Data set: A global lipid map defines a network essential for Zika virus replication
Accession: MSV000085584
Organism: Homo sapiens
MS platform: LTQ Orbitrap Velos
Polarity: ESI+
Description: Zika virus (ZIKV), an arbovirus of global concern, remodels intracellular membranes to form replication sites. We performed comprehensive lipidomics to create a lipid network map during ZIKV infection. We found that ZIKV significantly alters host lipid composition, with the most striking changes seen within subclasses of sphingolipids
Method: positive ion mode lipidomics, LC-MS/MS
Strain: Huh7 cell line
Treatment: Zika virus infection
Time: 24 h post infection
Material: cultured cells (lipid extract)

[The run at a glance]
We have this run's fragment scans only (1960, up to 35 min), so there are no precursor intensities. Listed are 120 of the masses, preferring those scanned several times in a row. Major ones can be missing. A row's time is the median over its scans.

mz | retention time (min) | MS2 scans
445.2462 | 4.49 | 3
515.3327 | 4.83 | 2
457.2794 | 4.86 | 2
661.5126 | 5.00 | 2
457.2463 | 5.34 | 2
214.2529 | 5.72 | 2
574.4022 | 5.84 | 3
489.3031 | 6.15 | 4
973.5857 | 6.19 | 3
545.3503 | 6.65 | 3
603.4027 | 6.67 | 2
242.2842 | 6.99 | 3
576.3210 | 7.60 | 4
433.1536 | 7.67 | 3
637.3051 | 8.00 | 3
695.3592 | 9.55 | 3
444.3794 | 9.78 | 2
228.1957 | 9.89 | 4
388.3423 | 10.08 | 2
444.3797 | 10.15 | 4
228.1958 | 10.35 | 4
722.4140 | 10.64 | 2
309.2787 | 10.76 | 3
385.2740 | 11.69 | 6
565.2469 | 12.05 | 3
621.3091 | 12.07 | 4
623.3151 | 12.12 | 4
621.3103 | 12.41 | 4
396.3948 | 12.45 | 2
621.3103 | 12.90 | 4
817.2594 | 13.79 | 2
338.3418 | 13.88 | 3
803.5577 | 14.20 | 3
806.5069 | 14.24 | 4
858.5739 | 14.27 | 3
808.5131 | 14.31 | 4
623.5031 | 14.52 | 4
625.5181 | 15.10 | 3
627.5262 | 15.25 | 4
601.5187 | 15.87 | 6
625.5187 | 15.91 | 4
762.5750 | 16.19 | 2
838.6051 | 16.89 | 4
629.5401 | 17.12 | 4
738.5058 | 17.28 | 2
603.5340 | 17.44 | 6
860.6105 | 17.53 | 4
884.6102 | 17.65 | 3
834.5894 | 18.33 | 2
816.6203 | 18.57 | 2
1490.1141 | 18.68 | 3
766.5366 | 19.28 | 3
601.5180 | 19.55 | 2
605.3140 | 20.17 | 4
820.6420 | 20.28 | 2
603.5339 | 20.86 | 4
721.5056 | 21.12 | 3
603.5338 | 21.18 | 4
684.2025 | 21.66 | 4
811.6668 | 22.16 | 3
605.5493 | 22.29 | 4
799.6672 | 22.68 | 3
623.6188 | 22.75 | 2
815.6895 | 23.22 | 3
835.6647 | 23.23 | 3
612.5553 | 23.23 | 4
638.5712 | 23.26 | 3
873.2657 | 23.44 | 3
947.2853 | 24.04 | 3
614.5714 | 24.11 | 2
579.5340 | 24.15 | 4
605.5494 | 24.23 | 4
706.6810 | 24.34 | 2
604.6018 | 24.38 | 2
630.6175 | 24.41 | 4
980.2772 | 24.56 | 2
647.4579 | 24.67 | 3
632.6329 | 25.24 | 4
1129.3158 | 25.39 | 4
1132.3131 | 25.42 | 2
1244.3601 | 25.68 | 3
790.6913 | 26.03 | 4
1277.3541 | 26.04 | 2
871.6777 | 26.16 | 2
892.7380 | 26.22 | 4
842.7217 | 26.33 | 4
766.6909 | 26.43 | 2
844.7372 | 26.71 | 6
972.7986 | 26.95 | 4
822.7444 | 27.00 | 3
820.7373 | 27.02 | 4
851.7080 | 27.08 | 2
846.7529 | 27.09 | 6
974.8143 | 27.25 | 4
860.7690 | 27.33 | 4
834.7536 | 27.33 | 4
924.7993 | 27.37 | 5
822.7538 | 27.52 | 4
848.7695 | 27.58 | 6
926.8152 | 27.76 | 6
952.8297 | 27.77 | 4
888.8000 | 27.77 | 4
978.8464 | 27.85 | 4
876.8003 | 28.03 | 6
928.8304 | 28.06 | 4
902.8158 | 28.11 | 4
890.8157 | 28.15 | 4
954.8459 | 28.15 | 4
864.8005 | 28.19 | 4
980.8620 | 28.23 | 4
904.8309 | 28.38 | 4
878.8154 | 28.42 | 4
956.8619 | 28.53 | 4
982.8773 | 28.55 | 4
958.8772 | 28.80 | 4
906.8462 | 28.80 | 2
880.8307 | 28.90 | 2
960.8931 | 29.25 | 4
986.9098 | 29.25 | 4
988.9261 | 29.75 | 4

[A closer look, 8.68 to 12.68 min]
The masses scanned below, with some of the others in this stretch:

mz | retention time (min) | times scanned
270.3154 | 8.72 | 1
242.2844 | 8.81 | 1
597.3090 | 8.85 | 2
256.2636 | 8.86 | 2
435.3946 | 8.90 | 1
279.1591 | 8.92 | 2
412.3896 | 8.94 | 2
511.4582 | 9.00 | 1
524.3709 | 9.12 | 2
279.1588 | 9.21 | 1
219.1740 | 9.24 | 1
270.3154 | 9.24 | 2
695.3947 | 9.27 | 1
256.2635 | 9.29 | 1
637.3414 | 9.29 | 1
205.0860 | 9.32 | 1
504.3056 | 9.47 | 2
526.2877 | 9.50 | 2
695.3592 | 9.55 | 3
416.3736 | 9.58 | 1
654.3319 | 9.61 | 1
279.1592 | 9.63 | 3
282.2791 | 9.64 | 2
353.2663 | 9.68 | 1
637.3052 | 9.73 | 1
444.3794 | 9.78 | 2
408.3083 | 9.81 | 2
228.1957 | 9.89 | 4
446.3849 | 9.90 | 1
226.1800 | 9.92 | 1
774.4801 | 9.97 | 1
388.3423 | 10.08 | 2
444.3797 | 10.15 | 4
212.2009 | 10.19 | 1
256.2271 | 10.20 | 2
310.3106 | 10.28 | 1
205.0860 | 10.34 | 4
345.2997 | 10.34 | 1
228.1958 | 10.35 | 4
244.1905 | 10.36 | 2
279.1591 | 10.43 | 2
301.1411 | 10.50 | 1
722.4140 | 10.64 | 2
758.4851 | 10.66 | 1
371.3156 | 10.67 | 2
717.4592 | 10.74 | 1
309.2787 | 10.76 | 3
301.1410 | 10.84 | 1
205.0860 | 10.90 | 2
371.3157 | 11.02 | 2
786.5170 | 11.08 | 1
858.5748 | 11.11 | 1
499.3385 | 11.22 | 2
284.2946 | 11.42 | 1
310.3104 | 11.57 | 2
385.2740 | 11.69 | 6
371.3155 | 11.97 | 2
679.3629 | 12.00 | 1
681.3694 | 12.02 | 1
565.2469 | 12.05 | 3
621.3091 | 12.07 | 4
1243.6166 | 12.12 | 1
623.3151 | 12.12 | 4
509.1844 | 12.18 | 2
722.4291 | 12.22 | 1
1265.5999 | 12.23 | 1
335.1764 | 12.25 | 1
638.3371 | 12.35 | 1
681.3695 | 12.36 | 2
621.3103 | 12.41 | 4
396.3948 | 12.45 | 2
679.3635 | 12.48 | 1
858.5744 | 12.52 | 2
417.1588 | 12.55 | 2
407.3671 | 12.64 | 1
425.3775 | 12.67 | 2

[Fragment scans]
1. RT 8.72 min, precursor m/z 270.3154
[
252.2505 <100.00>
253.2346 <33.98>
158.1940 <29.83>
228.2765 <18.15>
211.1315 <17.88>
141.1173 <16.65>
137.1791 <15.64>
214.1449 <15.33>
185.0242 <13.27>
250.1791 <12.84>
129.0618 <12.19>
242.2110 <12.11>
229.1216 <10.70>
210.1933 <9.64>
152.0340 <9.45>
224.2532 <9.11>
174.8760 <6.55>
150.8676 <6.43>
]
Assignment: Ion formula probably C18H40N+. Much of the strong signal is not assigned to this ion.

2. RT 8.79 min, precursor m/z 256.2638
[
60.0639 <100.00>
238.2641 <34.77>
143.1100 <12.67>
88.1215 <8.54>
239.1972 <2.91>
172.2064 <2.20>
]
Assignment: Ion formula probably C16H34NO+. A better scan would help confirm this. Much of the strong signal is not assigned to this ion.

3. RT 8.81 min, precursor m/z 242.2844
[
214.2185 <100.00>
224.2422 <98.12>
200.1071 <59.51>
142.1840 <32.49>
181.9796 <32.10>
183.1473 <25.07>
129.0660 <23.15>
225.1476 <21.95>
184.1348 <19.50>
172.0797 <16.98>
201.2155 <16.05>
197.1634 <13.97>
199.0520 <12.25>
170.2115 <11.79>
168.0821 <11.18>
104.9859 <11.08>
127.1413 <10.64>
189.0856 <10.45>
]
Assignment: Ion formula probably C16H36N+. A better scan would help confirm this. Much of the strong signal is not assigned to this ion.

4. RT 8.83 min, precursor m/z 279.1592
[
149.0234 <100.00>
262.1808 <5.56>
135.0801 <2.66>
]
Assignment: Ion C16H23O4+, likely [M+H]+ of C16H22O4; structure open.
Annotated peaks:
- 149.0234 C8H5O3+

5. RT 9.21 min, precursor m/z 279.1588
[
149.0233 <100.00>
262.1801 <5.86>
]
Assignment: Ion C16H23O4+, likely [M+H]+ of C16H22O4; structure open.
Ranked candidates for C16H22O4 [M+H]+:
- Dibutyl phthalate, CCCCOC(=O)c1ccccc1C(=O)OCCCC, p=0.29
- Diisobutyl phthalate, CC(C)COC(=O)c1ccccc1C(=O)OCC(C)C, p=0.08
- Octyl hydrogen phthalate, CCCCCCCCOC(=O)c1ccccc1C(=O)O, p=0.06
- something else, p=0.57
Annotated peaks:
- 149.0233 C8H5O3+

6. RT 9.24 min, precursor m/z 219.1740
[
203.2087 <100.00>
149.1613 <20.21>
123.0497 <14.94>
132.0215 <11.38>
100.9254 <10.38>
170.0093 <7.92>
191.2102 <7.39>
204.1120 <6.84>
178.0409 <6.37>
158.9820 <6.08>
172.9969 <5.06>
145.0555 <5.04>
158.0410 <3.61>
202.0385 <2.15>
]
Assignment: Ion formula probably C15H23O+. A better scan would help confirm this. Much of the strong signal is not assigned to this ion.

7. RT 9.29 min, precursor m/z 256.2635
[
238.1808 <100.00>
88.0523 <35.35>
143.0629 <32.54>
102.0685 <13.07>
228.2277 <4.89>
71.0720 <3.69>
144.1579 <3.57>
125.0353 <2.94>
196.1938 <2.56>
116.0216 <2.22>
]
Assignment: Ion formula probably C16H34NO+. A better scan would help confirm this. Much of the strong signal is not assigned to this ion.

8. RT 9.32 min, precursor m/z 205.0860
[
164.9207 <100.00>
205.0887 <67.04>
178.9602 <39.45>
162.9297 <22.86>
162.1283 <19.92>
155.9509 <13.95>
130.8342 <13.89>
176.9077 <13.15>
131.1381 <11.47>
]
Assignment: Reads as inorganic or metal-containing ion.

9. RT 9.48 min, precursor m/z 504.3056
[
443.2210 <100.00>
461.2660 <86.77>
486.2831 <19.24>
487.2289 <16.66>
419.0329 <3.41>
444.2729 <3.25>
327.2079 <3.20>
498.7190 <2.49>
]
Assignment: Ion formula probably C23H48NNaO7P+. Much of the strong signal is not assigned to this ion.

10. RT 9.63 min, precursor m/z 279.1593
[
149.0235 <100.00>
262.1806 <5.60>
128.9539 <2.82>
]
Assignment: Ion C16H23O4+, likely [M+H]+ of C16H22O4; structure open. A better scan would help confirm this.
Ranked candidates for C16H22O4 [M+H]+:
- Diisobutyl phthalate, CC(C)COC(=O)c1ccccc1C(=O)OCC(C)C, p=0.13
- Octyl hydrogen phthalate, CCCCCCCCOC(=O)c1ccccc1C(=O)O, p=0.05
- Dibutyl phthalate, CCCCOC(=O)c1ccccc1C(=O)OCCCC, p=0.04
- something else, p=0.78
Annotated peaks:
- 149.0235 C8H5O3+

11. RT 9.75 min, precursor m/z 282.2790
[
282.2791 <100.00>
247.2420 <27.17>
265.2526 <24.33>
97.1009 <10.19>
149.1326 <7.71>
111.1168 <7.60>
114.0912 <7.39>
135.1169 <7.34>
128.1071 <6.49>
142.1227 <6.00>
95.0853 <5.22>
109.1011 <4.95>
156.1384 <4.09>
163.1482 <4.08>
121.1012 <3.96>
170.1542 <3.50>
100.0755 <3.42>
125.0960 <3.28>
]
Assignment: A weak lead: FA 18:1 amide, C18H35NO, [M+H]+.
Annotated peaks:
- 282.2791 C18H36NO+ precursor
- 265.2526 C18H33O+ (loss of NH3)
- 247.2420 C18H31+ (loss of H2O + NH3)
- 170.1542 C10H20NO+
- 156.1384 C9H18NO+
- 149.1326 C11H17+
- 142.1227 C8H16NO+
- 135.1169 C10H15+
- 128.1071 C7H14NO+
- 125.0960 C8H13O+
- 121.1012 C9H13+
- 114.0912 C6H12NO+
- 111.1168 C8H15+
- 109.1011 C8H13+
- 100.0755 C5H10NO+
- 97.1009 C7H13+
- 95.0853 C7H11+

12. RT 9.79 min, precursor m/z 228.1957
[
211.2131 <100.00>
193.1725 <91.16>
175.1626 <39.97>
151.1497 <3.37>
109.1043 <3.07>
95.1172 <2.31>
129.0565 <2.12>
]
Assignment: Ion formula probably C13H26NO2+. Much of the strong signal is not assigned to this ion.

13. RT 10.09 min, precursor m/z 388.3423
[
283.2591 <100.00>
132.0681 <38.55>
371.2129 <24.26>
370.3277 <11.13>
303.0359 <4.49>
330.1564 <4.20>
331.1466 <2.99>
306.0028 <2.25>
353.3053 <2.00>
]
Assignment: The ion is C22H46NO4+. A better scan would help confirm this. Much of the strong signal is not assigned to this ion.

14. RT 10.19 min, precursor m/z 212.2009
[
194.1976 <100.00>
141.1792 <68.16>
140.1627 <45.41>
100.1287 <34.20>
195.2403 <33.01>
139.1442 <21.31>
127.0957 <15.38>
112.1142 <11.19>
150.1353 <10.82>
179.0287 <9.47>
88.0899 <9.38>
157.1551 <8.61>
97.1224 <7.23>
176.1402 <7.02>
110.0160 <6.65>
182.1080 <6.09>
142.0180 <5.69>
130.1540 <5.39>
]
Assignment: Ion formula probably C13H26NO+. A better scan would help confirm this. Much of the strong signal is not assigned to this ion.

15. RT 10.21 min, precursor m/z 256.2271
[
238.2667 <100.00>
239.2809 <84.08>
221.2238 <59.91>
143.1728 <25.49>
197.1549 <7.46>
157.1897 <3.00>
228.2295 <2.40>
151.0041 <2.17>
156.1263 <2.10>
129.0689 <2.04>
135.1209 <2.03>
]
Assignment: The ion is C15H30NO2+. A better scan would help confirm this. Much of the strong signal is not assigned to this ion.

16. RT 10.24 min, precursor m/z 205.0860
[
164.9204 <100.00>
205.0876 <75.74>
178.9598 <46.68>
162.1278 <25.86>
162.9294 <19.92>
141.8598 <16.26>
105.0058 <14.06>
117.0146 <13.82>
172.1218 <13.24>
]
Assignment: Reads as inorganic or metal-containing ion.

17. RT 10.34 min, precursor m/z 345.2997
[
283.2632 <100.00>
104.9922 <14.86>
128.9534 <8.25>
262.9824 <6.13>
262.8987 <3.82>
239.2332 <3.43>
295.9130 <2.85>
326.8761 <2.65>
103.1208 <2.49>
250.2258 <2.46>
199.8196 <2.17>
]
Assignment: [M+H]+ of C20H40O4; probably 2-(2-hydroxyethoxy)ethyl hexadecanoate, CCCCCCCCCCCCCCCC(=O)OCCOCCO or a near isomer.
Annotated peaks:
- 283.2632 C18H35O2+ (loss of C2H6O2)

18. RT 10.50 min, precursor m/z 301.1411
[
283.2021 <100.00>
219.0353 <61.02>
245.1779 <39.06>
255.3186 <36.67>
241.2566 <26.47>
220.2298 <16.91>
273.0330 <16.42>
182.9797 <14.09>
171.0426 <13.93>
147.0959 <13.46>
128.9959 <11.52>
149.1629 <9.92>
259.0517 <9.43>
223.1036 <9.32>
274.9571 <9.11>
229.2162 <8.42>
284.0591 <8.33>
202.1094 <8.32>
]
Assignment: The ion is C16H22NaO4+. Another ion of the same compound would help confirm this.

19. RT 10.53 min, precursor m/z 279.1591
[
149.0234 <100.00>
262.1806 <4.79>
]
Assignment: Ion C16H23O4+, likely [M+H]+ of C16H22O4; structure open. Likely class: Benzene and substituted derivatives.
Annotated peaks:
- 149.0234 C8H5O3+

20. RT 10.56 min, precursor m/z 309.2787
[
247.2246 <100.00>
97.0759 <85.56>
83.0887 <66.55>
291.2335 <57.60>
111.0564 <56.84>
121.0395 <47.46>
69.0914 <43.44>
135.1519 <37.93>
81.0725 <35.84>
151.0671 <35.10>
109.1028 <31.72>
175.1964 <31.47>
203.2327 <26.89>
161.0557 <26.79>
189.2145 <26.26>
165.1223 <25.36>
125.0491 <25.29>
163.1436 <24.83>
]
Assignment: Ion formula probably C20H37O2+. Much of the strong signal is not assigned to this ion.

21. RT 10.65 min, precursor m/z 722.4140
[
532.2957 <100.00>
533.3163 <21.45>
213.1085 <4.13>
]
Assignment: [M+Na]+ of C42H57N3O6; best candidate, uncertain: Antioxidant TH-1790, Cc1cc(C(C)(C)C)c(O)c(C)c1Cn1c(=O)n(Cc2c(C)cc(C(C)(C)C)c(O)c2C)c(=O)n(Cc2c(C)cc(C(C)(C)C)c(O)c2C)c1=O. A better scan would help confirm this.
Ranked candidates for C42H57N3O6 [M+Na]+:
- Antioxidant TH-1790, Cc1cc(C(C)(C)C)c(O)c(C)c1Cn1c(=O)n(Cc2c(C)cc(C(C)(C)C)c(O)c2C)c(=O)n(Cc2c(C)cc(C(C)(C)C)c(O)c2C)c1=O, p=0.53
- CCc1cc(Cn2c(=O)n(Cc3cc(CC)c(O)c(C(C)(C)C)c3)c(=O)n(Cc3cc(CC)c(O)c(C(C)(C)C)c3)c2=O)cc(C(C)(C)C)c1O, p=0.03
- CC(C)c1cc(Cn2c(=O)n(Cc3cc(C(C)C)c(O)c(C(C)C)c3)c(=O)n(Cc3cc(C(C)C)c(O)c(C(C)C)c3)c2=O)cc(C(C)C)c1O, p=0.03
- something else, p=0.41
Annotated peaks:
- 532.2957 C33H39N3NaO2+
- 213.1085 C6H17N2O6+

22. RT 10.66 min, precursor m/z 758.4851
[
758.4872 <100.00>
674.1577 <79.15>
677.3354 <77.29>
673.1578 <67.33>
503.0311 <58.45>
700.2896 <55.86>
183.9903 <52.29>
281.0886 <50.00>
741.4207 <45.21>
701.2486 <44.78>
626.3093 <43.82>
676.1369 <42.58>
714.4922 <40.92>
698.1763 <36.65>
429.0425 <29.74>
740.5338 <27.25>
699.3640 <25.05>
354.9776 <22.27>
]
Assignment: Ion formula probably C44H64N5O6+. Another ion of the same compound would help confirm this. Much of the strong signal is not assigned to this ion.

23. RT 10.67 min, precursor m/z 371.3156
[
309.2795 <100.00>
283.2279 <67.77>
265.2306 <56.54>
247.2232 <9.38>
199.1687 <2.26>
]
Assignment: Ion C22H43O4+, likely [M+H]+ of C22H42O4; structure open. A better scan would help confirm this.
Ranked candidates for C22H42O4 [M+H]+:
- 2-(2-hydroxyethoxy)ethyl (Z)-octadec-9-enoate, CCCCCCCCC=CCCCCCCCC(=O)OCCOCCO, p=0.43
- something else, p=0.57
Annotated peaks:
- 309.2795 C20H37O2+ (loss of C2H6O2)
- 283.2279 C17H31O3+ (loss of C5H12O)

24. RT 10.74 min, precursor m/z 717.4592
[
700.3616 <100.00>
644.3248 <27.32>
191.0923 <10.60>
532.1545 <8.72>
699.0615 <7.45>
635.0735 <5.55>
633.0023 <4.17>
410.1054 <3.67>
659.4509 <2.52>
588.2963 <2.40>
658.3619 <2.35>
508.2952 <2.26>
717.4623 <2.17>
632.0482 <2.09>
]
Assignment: Ion formula probably C42H61N4O6+. A better scan would help confirm this. Much of the strong signal is not assigned to this ion.

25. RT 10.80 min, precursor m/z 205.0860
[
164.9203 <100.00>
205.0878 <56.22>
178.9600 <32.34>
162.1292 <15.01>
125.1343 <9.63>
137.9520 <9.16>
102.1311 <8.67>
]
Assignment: Reads as inorganic or metal-containing ion. A better scan would help confirm this.

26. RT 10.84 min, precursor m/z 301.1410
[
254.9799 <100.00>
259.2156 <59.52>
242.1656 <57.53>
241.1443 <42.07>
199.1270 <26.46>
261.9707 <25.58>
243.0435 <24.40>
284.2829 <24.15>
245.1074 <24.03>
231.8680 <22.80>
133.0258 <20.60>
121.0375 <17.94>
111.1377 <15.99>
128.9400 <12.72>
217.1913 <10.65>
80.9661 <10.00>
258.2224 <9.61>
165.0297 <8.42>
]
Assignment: The ion is C16H22NaO4+. A better scan would help confirm this.

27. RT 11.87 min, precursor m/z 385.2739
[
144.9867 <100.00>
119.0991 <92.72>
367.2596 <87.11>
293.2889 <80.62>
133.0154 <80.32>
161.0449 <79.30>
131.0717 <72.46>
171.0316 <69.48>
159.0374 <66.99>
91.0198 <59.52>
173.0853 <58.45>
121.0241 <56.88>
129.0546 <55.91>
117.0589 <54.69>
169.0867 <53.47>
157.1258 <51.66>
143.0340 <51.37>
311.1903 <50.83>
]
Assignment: The ion is C25H37O3+. A better scan would help confirm this. Much of the strong signal is not assigned to this ion.

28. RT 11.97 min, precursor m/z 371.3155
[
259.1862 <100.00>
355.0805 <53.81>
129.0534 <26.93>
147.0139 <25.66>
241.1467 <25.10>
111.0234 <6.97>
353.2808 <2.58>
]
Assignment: The ion is C22H43O4+. A better scan would help confirm this. Much of the strong signal is not assigned to this ion.

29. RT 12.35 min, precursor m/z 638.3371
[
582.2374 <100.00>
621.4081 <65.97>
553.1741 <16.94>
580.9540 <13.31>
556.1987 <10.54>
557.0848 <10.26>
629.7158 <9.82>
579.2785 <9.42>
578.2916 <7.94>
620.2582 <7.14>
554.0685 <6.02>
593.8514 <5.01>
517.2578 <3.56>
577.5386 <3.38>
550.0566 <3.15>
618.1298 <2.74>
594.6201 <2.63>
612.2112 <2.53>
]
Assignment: Ion formula probably C33H54NO7P2+. Another ion of the same compound would help confirm this. Much of the strong signal is not assigned to this ion.

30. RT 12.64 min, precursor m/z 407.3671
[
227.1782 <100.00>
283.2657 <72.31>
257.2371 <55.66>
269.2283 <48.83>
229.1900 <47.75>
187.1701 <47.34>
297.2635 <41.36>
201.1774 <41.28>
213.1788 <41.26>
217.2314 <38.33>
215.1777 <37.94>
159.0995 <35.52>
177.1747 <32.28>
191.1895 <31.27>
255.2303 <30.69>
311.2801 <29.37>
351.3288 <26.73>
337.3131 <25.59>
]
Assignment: Unknown.

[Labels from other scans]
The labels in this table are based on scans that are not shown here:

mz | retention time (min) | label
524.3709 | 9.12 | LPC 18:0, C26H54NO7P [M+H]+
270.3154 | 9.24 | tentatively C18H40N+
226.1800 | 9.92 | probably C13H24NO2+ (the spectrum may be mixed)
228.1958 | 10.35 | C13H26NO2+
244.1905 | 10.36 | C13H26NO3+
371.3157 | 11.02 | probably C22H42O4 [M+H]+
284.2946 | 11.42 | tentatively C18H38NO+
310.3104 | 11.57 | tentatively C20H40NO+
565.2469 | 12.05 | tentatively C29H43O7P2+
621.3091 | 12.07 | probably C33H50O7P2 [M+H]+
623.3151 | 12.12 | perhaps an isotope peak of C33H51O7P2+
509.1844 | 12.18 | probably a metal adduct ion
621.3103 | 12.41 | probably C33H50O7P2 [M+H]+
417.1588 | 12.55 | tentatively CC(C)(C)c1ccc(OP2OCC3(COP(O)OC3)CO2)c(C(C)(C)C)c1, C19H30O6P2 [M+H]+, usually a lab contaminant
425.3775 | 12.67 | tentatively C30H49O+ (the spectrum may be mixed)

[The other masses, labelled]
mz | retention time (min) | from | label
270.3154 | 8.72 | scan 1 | tentatively C18H40N+ (the spectrum may be mixed)
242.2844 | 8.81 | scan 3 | tentatively C16H36N+ (the spectrum may be mixed)
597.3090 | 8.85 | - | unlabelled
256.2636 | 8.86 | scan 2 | tentatively C16H34NO+ (the spectrum may be mixed)
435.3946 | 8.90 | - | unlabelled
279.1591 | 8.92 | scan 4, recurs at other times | probably C16H22O4 [M+H]+ (perhaps background, or a peak's tail)
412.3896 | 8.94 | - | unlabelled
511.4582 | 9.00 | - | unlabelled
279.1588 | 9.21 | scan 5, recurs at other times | probably C16H22O4 [M+H]+ (perhaps background, or a peak's tail)
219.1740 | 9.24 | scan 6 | tentatively C15H23O+ (the spectrum may be mixed)
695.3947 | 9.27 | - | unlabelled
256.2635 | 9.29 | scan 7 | tentatively C16H34NO+ (the spectrum may be mixed)
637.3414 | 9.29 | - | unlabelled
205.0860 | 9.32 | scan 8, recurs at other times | probably an inorganic or metal-containing ion (perhaps background, or a peak's tail)
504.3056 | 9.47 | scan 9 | tentatively C23H48NNaO7P+ (the spectrum may be mixed)
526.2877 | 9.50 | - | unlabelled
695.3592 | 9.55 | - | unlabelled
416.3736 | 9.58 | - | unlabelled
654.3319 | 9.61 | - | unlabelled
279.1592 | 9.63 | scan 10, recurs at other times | probably C16H22O4 [M+H]+ (perhaps background, or a peak's tail)
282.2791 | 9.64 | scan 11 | tentatively FA 18:1 amide, C18H35NO [M+H]+, usually a lab contaminant
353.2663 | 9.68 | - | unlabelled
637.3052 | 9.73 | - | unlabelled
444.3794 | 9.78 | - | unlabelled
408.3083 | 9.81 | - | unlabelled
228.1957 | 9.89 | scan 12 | tentatively C13H26NO2+ (the spectrum may be mixed)
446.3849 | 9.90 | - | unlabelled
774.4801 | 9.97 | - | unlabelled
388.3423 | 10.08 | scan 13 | probably C22H46NO4+ (the spectrum may be mixed)
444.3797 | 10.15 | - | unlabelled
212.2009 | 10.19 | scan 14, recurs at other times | tentatively C13H26NO+ (the spectrum may be mixed) (perhaps background, or a peak's tail)
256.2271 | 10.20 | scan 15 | probably C15H30NO2+ (the spectrum may be mixed)
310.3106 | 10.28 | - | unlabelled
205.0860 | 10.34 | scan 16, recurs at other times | probably an inorganic or metal-containing ion (perhaps background, or a peak's tail)
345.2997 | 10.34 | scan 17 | likely 2-(2-hydroxyethoxy)ethyl hexadecanoate or an isomer, C20H40O4 [M+H]+, usually a lab contaminant
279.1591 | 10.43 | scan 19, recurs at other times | probably C16H22O4 [M+H]+ (perhaps background, or a peak's tail)
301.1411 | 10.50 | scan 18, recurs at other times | probably C16H22NaO4+ (perhaps background, or a peak's tail)
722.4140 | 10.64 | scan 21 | tentatively Antioxidant TH-1790, C42H57N3O6 [M+Na]+, usually a lab contaminant
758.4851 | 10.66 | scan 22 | tentatively C44H64N5O6+ (the spectrum may be mixed)
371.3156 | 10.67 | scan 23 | probably C22H42O4 [M+H]+
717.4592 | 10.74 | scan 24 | tentatively C42H61N4O6+ (the spectrum may be mixed)
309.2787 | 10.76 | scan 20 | tentatively C20H37O2+ (the spectrum may be mixed)
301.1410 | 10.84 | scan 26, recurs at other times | probably C16H22NaO4+ (perhaps background, or a peak's tail)
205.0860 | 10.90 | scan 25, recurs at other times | probably an inorganic or metal-containing ion (perhaps background, or a peak's tail)
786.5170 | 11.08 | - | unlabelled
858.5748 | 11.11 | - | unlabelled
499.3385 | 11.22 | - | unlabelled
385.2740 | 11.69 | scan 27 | probably C25H37O3+ (the spectrum may be mixed)
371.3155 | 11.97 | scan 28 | probably C22H43O4+ (the spectrum may be mixed)
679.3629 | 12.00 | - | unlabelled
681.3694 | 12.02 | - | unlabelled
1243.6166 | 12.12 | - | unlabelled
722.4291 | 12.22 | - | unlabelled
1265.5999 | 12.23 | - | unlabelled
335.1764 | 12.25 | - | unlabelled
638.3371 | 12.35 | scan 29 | tentatively C33H54NO7P2+ (the spectrum may be mixed)
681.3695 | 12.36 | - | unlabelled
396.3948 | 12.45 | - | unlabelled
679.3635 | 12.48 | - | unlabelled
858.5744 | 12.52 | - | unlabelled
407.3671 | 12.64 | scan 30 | unlabelled